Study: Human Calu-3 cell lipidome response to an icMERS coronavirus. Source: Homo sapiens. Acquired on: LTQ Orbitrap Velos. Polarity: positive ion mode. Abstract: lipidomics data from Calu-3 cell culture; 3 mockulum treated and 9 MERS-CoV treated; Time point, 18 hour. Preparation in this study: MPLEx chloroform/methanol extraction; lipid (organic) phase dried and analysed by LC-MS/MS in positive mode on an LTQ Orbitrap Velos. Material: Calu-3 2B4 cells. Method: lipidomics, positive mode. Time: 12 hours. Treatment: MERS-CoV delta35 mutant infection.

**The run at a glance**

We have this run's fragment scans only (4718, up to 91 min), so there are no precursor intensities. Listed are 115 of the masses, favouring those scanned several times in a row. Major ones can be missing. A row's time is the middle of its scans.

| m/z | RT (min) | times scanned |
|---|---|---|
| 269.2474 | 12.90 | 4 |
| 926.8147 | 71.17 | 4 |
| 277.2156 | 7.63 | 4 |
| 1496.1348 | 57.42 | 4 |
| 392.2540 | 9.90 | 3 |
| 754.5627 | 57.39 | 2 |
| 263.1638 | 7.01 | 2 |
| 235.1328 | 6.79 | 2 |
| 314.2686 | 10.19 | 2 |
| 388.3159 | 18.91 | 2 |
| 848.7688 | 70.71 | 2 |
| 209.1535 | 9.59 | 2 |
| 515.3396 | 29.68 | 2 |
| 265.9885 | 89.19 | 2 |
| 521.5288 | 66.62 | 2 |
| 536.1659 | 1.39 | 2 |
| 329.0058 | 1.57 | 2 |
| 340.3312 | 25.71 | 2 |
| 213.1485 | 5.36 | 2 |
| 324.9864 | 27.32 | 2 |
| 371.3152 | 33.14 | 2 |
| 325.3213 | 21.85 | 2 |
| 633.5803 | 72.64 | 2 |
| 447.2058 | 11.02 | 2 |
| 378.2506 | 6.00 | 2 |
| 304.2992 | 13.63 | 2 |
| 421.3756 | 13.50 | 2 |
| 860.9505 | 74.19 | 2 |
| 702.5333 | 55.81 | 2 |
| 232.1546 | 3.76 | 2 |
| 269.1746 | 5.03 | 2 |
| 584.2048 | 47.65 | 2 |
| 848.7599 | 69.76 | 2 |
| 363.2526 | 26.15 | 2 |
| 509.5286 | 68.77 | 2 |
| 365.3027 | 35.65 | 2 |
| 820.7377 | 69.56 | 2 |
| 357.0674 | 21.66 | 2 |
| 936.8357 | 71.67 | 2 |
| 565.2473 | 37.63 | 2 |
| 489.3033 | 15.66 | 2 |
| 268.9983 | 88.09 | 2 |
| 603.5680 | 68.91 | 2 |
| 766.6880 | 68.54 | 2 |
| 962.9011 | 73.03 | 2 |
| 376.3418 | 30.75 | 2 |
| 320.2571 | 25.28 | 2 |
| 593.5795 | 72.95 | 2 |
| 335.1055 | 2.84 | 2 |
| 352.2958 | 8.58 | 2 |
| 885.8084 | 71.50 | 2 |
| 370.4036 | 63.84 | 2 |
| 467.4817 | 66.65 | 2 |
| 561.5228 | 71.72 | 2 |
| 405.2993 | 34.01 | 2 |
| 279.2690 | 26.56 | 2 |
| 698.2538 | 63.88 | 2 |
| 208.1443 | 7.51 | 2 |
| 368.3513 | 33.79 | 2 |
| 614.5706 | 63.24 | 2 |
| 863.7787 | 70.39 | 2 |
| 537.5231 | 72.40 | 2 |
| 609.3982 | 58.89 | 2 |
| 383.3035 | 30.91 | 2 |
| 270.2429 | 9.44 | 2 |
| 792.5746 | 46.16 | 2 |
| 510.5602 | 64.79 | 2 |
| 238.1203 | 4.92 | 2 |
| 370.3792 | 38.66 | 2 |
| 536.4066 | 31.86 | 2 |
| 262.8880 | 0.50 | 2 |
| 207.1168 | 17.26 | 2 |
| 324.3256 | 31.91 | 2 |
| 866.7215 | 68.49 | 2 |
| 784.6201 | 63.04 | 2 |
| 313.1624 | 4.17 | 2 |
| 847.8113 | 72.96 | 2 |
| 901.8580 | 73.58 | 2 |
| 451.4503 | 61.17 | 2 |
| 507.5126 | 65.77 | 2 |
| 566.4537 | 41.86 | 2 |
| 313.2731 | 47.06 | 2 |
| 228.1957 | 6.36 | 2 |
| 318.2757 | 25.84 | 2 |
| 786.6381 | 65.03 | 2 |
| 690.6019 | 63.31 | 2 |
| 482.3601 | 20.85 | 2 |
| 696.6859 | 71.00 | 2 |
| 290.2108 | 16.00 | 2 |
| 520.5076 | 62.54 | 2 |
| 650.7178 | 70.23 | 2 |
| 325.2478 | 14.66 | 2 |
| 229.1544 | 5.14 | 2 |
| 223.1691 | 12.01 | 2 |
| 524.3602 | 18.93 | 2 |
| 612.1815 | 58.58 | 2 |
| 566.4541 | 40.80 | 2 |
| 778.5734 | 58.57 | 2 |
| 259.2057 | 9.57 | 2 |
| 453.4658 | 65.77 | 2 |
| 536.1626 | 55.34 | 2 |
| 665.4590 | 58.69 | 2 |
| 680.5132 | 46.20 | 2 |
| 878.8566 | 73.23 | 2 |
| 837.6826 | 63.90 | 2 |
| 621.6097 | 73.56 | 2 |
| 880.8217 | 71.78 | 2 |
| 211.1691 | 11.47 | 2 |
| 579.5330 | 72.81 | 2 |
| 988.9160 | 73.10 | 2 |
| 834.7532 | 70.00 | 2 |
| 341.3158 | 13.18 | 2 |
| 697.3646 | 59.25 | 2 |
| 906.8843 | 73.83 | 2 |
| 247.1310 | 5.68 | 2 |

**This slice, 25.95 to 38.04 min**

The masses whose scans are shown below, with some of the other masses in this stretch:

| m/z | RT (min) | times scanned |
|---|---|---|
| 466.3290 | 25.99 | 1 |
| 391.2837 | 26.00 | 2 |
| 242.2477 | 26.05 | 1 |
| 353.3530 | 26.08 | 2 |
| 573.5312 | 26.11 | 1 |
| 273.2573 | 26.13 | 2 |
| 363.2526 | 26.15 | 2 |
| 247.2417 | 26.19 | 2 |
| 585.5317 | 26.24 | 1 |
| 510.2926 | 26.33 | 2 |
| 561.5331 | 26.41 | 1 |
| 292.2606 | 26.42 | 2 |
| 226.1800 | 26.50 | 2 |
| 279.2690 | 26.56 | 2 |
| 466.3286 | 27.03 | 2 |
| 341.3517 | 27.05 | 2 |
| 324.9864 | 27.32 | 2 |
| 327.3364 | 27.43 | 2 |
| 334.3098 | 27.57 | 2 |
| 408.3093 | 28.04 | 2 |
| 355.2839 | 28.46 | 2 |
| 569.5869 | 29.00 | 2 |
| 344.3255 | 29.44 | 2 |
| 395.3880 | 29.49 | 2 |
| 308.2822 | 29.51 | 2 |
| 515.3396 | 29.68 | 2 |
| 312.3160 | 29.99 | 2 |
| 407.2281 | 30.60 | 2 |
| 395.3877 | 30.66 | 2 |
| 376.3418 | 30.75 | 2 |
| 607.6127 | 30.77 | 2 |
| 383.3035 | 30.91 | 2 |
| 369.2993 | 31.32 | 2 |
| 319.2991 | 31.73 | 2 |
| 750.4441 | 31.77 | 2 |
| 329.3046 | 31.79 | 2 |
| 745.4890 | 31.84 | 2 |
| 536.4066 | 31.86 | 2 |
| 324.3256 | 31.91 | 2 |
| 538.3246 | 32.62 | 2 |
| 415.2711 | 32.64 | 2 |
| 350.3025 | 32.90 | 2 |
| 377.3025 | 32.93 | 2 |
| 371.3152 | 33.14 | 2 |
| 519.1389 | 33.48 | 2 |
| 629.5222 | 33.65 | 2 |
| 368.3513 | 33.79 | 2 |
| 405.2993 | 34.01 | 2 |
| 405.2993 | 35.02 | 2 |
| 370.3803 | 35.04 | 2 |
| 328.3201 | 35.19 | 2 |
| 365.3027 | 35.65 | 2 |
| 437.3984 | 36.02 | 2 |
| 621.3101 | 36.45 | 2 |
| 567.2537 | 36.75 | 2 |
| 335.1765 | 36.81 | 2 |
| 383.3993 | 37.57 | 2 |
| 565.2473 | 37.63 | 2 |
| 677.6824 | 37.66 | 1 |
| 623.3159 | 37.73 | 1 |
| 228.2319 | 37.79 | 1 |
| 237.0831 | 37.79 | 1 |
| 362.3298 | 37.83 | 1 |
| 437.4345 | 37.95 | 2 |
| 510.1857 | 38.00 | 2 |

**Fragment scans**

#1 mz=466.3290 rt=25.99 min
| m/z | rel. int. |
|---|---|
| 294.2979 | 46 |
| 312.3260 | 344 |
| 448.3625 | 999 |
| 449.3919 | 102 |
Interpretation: The ion is C23H49NO6P+. A better scan would help confirm this. Much of the strong signal is not assigned to this ion.

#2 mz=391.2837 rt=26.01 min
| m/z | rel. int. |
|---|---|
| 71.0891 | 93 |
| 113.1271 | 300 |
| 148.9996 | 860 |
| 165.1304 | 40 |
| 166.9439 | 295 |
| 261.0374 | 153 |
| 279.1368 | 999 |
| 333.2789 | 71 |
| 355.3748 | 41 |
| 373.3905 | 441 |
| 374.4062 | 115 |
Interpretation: Ion formula probably C24H39O4+. Much of the strong signal is not assigned to this ion.

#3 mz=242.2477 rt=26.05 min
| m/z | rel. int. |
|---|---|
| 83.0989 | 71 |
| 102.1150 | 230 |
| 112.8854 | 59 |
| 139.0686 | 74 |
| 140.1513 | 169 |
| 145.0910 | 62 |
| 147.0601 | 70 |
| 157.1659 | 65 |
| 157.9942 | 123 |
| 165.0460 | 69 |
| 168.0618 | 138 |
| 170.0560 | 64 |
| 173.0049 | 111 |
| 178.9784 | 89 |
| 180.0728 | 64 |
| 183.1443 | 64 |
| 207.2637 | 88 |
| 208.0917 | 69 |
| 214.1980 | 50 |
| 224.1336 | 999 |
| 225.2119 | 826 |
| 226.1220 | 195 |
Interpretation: Ion formula probably C15H32NO+. A better scan would help confirm this. Much of the strong signal is not assigned to this ion.

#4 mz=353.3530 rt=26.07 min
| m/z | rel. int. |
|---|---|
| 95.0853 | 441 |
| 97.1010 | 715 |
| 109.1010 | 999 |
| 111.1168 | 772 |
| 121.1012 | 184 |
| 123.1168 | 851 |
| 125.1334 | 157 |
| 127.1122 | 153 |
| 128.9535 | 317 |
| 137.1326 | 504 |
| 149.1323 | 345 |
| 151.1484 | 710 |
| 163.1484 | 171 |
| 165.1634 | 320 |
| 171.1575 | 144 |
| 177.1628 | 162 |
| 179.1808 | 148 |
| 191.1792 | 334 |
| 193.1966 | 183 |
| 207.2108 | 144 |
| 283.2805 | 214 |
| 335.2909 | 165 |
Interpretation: Ion formula probably C22H45N2O+. A better scan would help confirm this.
Peak formulas, by exact mass: m/z 207.2108 C15H27+ (C7H18N2O lost); m/z 191.1792 C14H23+; m/z 177.1628 C13H21+; m/z 165.1634 C12H21+ (C10H24N2O lost); m/z 163.1484 C12H19+; m/z 151.1484 C11H19+; m/z 149.1323 C11H17+; m/z 137.1326 C10H17+; m/z 127.1122 C8H15O+; m/z 125.1334 C9H17+; m/z 123.1168 C9H15+; m/z 121.1012 C9H13+; m/z 111.1168 C8H15+; m/z 109.1010 C8H13+; m/z 97.1010 C7H13+; m/z 95.0853 C7H11+

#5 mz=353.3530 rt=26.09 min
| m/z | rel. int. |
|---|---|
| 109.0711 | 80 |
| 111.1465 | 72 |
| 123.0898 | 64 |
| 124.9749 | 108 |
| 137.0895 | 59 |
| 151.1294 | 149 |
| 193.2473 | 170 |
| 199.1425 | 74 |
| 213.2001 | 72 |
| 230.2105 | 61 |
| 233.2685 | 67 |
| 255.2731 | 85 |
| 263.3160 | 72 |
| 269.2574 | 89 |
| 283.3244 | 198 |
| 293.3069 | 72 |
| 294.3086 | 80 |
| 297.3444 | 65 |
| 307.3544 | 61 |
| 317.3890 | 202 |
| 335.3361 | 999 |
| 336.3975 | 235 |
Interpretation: Ion formula probably C22H45N2O+. A better scan would help confirm this. Much of the strong signal is not assigned to this ion.

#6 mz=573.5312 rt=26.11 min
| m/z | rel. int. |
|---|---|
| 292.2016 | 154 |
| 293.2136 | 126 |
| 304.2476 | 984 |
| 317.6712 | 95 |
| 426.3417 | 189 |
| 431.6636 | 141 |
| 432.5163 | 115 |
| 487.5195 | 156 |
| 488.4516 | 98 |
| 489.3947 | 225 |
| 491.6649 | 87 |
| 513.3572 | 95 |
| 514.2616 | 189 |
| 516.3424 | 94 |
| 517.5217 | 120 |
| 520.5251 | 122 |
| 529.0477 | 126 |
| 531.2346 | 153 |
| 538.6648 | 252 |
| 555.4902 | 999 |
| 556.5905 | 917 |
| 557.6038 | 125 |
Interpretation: The ion is C35H70N2NaO2+. This ion alone may not settle the call. Much of the strong signal is not assigned to this ion.

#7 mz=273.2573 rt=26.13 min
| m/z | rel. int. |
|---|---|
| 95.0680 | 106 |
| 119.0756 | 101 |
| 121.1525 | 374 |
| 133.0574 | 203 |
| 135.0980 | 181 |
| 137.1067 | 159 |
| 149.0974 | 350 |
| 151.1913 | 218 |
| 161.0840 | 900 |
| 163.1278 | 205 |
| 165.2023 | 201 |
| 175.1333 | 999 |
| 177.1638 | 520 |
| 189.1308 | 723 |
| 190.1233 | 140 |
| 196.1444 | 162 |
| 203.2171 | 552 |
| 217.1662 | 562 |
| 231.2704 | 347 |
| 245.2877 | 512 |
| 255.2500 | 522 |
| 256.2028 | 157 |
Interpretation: The ion is C20H33+. A better scan would help confirm this. Much of the strong signal is not assigned to this ion.

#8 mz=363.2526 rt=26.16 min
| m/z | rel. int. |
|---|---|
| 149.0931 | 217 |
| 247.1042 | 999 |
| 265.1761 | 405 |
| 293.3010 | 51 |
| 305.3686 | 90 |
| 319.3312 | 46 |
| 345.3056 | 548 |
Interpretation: The ion is C22H35O4+. A better scan would help confirm this. Much of the strong signal is not assigned to this ion.

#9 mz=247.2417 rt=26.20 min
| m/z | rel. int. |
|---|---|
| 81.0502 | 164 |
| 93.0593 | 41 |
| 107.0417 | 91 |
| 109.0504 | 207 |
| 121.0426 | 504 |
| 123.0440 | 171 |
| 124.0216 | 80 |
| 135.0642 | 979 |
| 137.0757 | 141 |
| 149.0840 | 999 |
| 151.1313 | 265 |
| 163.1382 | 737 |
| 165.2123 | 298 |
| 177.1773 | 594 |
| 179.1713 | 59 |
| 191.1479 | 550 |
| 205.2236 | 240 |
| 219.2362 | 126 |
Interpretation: The ion is C18H31+. A better scan would help confirm this. Much of the strong signal is not assigned to this ion.

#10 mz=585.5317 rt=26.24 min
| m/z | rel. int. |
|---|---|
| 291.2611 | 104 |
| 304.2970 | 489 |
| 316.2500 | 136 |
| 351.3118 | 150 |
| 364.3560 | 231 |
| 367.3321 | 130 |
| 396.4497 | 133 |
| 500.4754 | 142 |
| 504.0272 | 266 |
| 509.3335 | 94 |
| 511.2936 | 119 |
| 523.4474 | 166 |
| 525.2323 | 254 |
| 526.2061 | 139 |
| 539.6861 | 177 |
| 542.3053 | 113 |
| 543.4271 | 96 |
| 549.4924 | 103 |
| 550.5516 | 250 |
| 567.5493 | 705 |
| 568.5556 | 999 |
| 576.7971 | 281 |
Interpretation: The ion is C36H70N2NaO2+. This ion alone may not settle the call. Much of the strong signal is not assigned to this ion.

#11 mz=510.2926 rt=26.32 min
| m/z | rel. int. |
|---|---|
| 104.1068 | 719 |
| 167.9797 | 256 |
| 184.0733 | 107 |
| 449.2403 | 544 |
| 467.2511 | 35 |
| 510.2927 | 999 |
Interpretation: Ranked ion formulas (unconfirmed): C27H41N3NaO5+ 0.10. By mass alone: 104.1068 C5H14NO+.

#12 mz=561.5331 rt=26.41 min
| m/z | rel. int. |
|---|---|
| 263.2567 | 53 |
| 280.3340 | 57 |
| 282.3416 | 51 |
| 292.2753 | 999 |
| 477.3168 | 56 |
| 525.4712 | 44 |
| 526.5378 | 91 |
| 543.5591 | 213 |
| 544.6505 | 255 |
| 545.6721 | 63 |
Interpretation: Ion formula probably C34H70N2NaO2+. This ion alone may not settle the call.

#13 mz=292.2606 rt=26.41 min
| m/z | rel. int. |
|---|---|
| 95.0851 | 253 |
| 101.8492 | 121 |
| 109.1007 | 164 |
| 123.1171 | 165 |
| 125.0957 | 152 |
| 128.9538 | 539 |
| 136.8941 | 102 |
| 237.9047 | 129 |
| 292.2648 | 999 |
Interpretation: Ion formula probably C19H34NO+.

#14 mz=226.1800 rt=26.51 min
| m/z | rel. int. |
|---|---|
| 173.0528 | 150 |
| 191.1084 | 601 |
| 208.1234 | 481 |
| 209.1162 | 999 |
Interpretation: Ion formula probably C13H24NO2+. This ion alone may not settle the call. Much of the strong signal is not assigned to this ion.

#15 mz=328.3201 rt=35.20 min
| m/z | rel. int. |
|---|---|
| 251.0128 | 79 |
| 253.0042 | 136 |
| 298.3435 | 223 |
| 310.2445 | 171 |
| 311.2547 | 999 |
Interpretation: Ion formula probably C20H42NO2+. Much of the strong signal is not assigned to this ion.

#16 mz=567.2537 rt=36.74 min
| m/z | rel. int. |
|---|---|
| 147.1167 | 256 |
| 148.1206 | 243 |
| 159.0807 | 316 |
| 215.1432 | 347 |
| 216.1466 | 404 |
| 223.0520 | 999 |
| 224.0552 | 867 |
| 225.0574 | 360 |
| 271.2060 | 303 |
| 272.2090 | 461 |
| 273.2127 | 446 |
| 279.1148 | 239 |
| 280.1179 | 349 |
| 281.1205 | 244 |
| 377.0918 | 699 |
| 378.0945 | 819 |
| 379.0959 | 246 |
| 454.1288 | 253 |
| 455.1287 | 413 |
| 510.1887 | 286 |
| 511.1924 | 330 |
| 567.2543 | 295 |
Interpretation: Precursor loses C4H8 to 511.1924. By mass alone: 147.1167 C11H15+.

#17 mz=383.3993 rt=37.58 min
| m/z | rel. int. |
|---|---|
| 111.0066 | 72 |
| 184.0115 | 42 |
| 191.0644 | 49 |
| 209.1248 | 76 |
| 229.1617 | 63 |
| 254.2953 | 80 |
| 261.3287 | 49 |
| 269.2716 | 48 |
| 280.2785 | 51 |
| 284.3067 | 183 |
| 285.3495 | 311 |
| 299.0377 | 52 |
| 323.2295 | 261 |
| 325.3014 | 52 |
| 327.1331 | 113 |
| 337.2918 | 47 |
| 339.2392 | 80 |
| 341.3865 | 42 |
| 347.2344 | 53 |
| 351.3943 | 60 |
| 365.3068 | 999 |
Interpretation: Ion formula probably C24H51N2O+. A better scan would help confirm this.

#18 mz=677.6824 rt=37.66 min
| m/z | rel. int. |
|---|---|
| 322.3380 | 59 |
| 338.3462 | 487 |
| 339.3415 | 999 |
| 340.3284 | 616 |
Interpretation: Ion formula probably C44H87N2O2+. The selected precursor is its M+2 isotope peak.

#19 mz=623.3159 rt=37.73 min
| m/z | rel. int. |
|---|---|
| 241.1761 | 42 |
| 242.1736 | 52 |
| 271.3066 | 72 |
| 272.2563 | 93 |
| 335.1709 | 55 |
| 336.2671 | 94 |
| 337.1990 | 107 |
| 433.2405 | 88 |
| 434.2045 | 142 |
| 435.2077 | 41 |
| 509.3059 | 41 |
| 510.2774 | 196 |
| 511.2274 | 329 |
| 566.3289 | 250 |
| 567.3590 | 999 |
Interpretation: Ion formula probably C33H51O7P2+. The selected precursor is its M+2 isotope peak.

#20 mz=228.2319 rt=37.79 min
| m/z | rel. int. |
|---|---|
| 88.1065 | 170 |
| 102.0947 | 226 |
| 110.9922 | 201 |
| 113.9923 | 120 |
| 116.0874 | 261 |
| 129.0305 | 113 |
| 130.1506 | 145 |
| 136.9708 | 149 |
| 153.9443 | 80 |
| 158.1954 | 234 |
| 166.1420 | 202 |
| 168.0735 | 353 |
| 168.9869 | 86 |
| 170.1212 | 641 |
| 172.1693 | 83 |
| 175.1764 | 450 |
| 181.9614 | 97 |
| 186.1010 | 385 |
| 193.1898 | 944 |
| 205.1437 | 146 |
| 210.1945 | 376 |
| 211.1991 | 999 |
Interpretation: Ion formula probably C14H30NO+. A better scan would help confirm this. Much of the strong signal is not assigned to this ion.

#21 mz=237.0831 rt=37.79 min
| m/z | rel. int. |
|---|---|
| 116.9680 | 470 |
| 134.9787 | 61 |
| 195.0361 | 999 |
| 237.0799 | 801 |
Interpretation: Likely inorganic or metal-containing ion.

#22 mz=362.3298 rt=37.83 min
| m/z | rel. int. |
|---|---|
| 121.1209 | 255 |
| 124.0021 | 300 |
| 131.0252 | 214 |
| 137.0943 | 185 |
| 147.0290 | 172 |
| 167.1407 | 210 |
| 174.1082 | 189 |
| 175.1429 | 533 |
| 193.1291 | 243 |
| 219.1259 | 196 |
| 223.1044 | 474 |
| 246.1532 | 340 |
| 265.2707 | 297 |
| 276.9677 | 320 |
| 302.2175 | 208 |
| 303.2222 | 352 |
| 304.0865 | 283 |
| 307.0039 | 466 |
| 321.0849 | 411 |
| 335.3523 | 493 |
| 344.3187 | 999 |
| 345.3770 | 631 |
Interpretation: Precursor loses H2O to 344.3187. By mass alone: 147.0290 C5H7O5+.

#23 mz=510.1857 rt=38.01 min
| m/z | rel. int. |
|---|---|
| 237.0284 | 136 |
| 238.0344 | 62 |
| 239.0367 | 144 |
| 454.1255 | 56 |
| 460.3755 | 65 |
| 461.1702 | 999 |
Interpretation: Ranked ion formulas (unconfirmed): C26H28N3O8+ 0.14.

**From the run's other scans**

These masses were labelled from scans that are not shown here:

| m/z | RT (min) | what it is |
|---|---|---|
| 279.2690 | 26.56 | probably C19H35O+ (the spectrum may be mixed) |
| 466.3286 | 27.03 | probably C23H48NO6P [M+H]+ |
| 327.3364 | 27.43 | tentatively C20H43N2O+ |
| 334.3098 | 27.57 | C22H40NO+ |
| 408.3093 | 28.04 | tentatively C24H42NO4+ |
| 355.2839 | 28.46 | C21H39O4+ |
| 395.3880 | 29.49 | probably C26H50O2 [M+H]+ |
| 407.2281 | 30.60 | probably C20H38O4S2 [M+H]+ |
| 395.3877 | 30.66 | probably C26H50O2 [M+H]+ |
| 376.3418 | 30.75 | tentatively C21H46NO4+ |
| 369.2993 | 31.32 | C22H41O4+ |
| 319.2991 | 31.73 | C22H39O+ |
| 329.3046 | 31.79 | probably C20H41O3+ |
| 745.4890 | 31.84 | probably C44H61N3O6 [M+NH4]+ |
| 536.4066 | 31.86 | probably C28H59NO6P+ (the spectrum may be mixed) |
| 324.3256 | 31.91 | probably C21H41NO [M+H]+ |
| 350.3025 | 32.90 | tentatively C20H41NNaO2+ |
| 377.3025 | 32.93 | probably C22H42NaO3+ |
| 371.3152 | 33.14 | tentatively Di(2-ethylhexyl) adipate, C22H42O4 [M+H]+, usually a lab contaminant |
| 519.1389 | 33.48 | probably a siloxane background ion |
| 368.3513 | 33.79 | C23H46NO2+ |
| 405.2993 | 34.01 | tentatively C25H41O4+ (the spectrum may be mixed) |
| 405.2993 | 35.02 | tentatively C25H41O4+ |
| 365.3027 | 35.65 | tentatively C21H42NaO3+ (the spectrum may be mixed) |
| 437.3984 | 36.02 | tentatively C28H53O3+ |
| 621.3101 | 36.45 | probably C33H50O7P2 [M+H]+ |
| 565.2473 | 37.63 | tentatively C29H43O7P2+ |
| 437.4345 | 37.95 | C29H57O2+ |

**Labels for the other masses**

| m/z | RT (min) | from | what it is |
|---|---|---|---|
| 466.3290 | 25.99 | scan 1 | probably C23H49NO6P+ (the spectrum may be mixed) |
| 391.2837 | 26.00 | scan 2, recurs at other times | tentatively C24H39O4+ (the spectrum may be mixed) (perhaps background, or a peak's tail) |
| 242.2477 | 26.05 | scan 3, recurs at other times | tentatively C15H32NO+ (the spectrum may be mixed) (perhaps background, or a peak's tail) |
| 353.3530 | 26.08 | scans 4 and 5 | tentatively C22H45N2O+ |
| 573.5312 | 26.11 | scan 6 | probably C35H70N2NaO2+ (the spectrum may be mixed) |
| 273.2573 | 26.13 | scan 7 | probably C20H33+ (the spectrum may be mixed) |
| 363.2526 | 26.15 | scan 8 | probably C22H35O4+ (the spectrum may be mixed) |
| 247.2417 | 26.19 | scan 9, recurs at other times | probably C18H31+ (the spectrum may be mixed) (perhaps background, or a peak's tail) |
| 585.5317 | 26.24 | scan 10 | probably C36H70N2NaO2+ (the spectrum may be mixed) |
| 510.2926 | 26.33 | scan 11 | unlabelled |
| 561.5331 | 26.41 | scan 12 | tentatively C34H70N2NaO2+ |
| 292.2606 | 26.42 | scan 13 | tentatively C19H34NO+ |
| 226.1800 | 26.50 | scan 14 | tentatively C13H24NO2+ (the spectrum may be mixed) |
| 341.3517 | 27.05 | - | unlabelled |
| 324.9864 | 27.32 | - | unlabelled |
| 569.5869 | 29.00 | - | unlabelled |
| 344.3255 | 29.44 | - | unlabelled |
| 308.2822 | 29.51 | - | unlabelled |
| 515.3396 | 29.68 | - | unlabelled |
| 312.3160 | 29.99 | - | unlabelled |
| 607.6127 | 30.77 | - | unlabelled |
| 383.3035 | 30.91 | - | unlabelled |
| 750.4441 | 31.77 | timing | probably [M+Na]+ of the molecule that gives 745.4890 (C44H61N3O6) |
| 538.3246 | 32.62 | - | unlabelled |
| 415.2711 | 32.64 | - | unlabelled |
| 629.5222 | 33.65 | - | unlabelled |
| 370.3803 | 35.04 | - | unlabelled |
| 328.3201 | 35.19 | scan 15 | tentatively C20H42NO2+ (the spectrum may be mixed) |
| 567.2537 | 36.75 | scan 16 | unlabelled |
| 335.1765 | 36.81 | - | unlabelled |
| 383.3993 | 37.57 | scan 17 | tentatively C24H51N2O+ |
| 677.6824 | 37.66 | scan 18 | perhaps an isotope peak of C44H87N2O2+ |
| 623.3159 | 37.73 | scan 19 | perhaps an isotope peak of C33H51O7P2+ |
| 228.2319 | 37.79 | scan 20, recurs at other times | tentatively C14H30NO+ (the spectrum may be mixed) (perhaps background, or a peak's tail) |
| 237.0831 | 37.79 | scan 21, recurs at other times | probably an inorganic or metal-containing ion (perhaps background, or a peak's tail) |
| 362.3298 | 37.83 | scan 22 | unlabelled |
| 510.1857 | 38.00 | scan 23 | unlabelled |

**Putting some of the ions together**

- At 31.84 min, 2 masses probably come from one molecule, C44H61N3O6: 745.4890 [M+NH4]+ and 750.4441 [M+Na]+.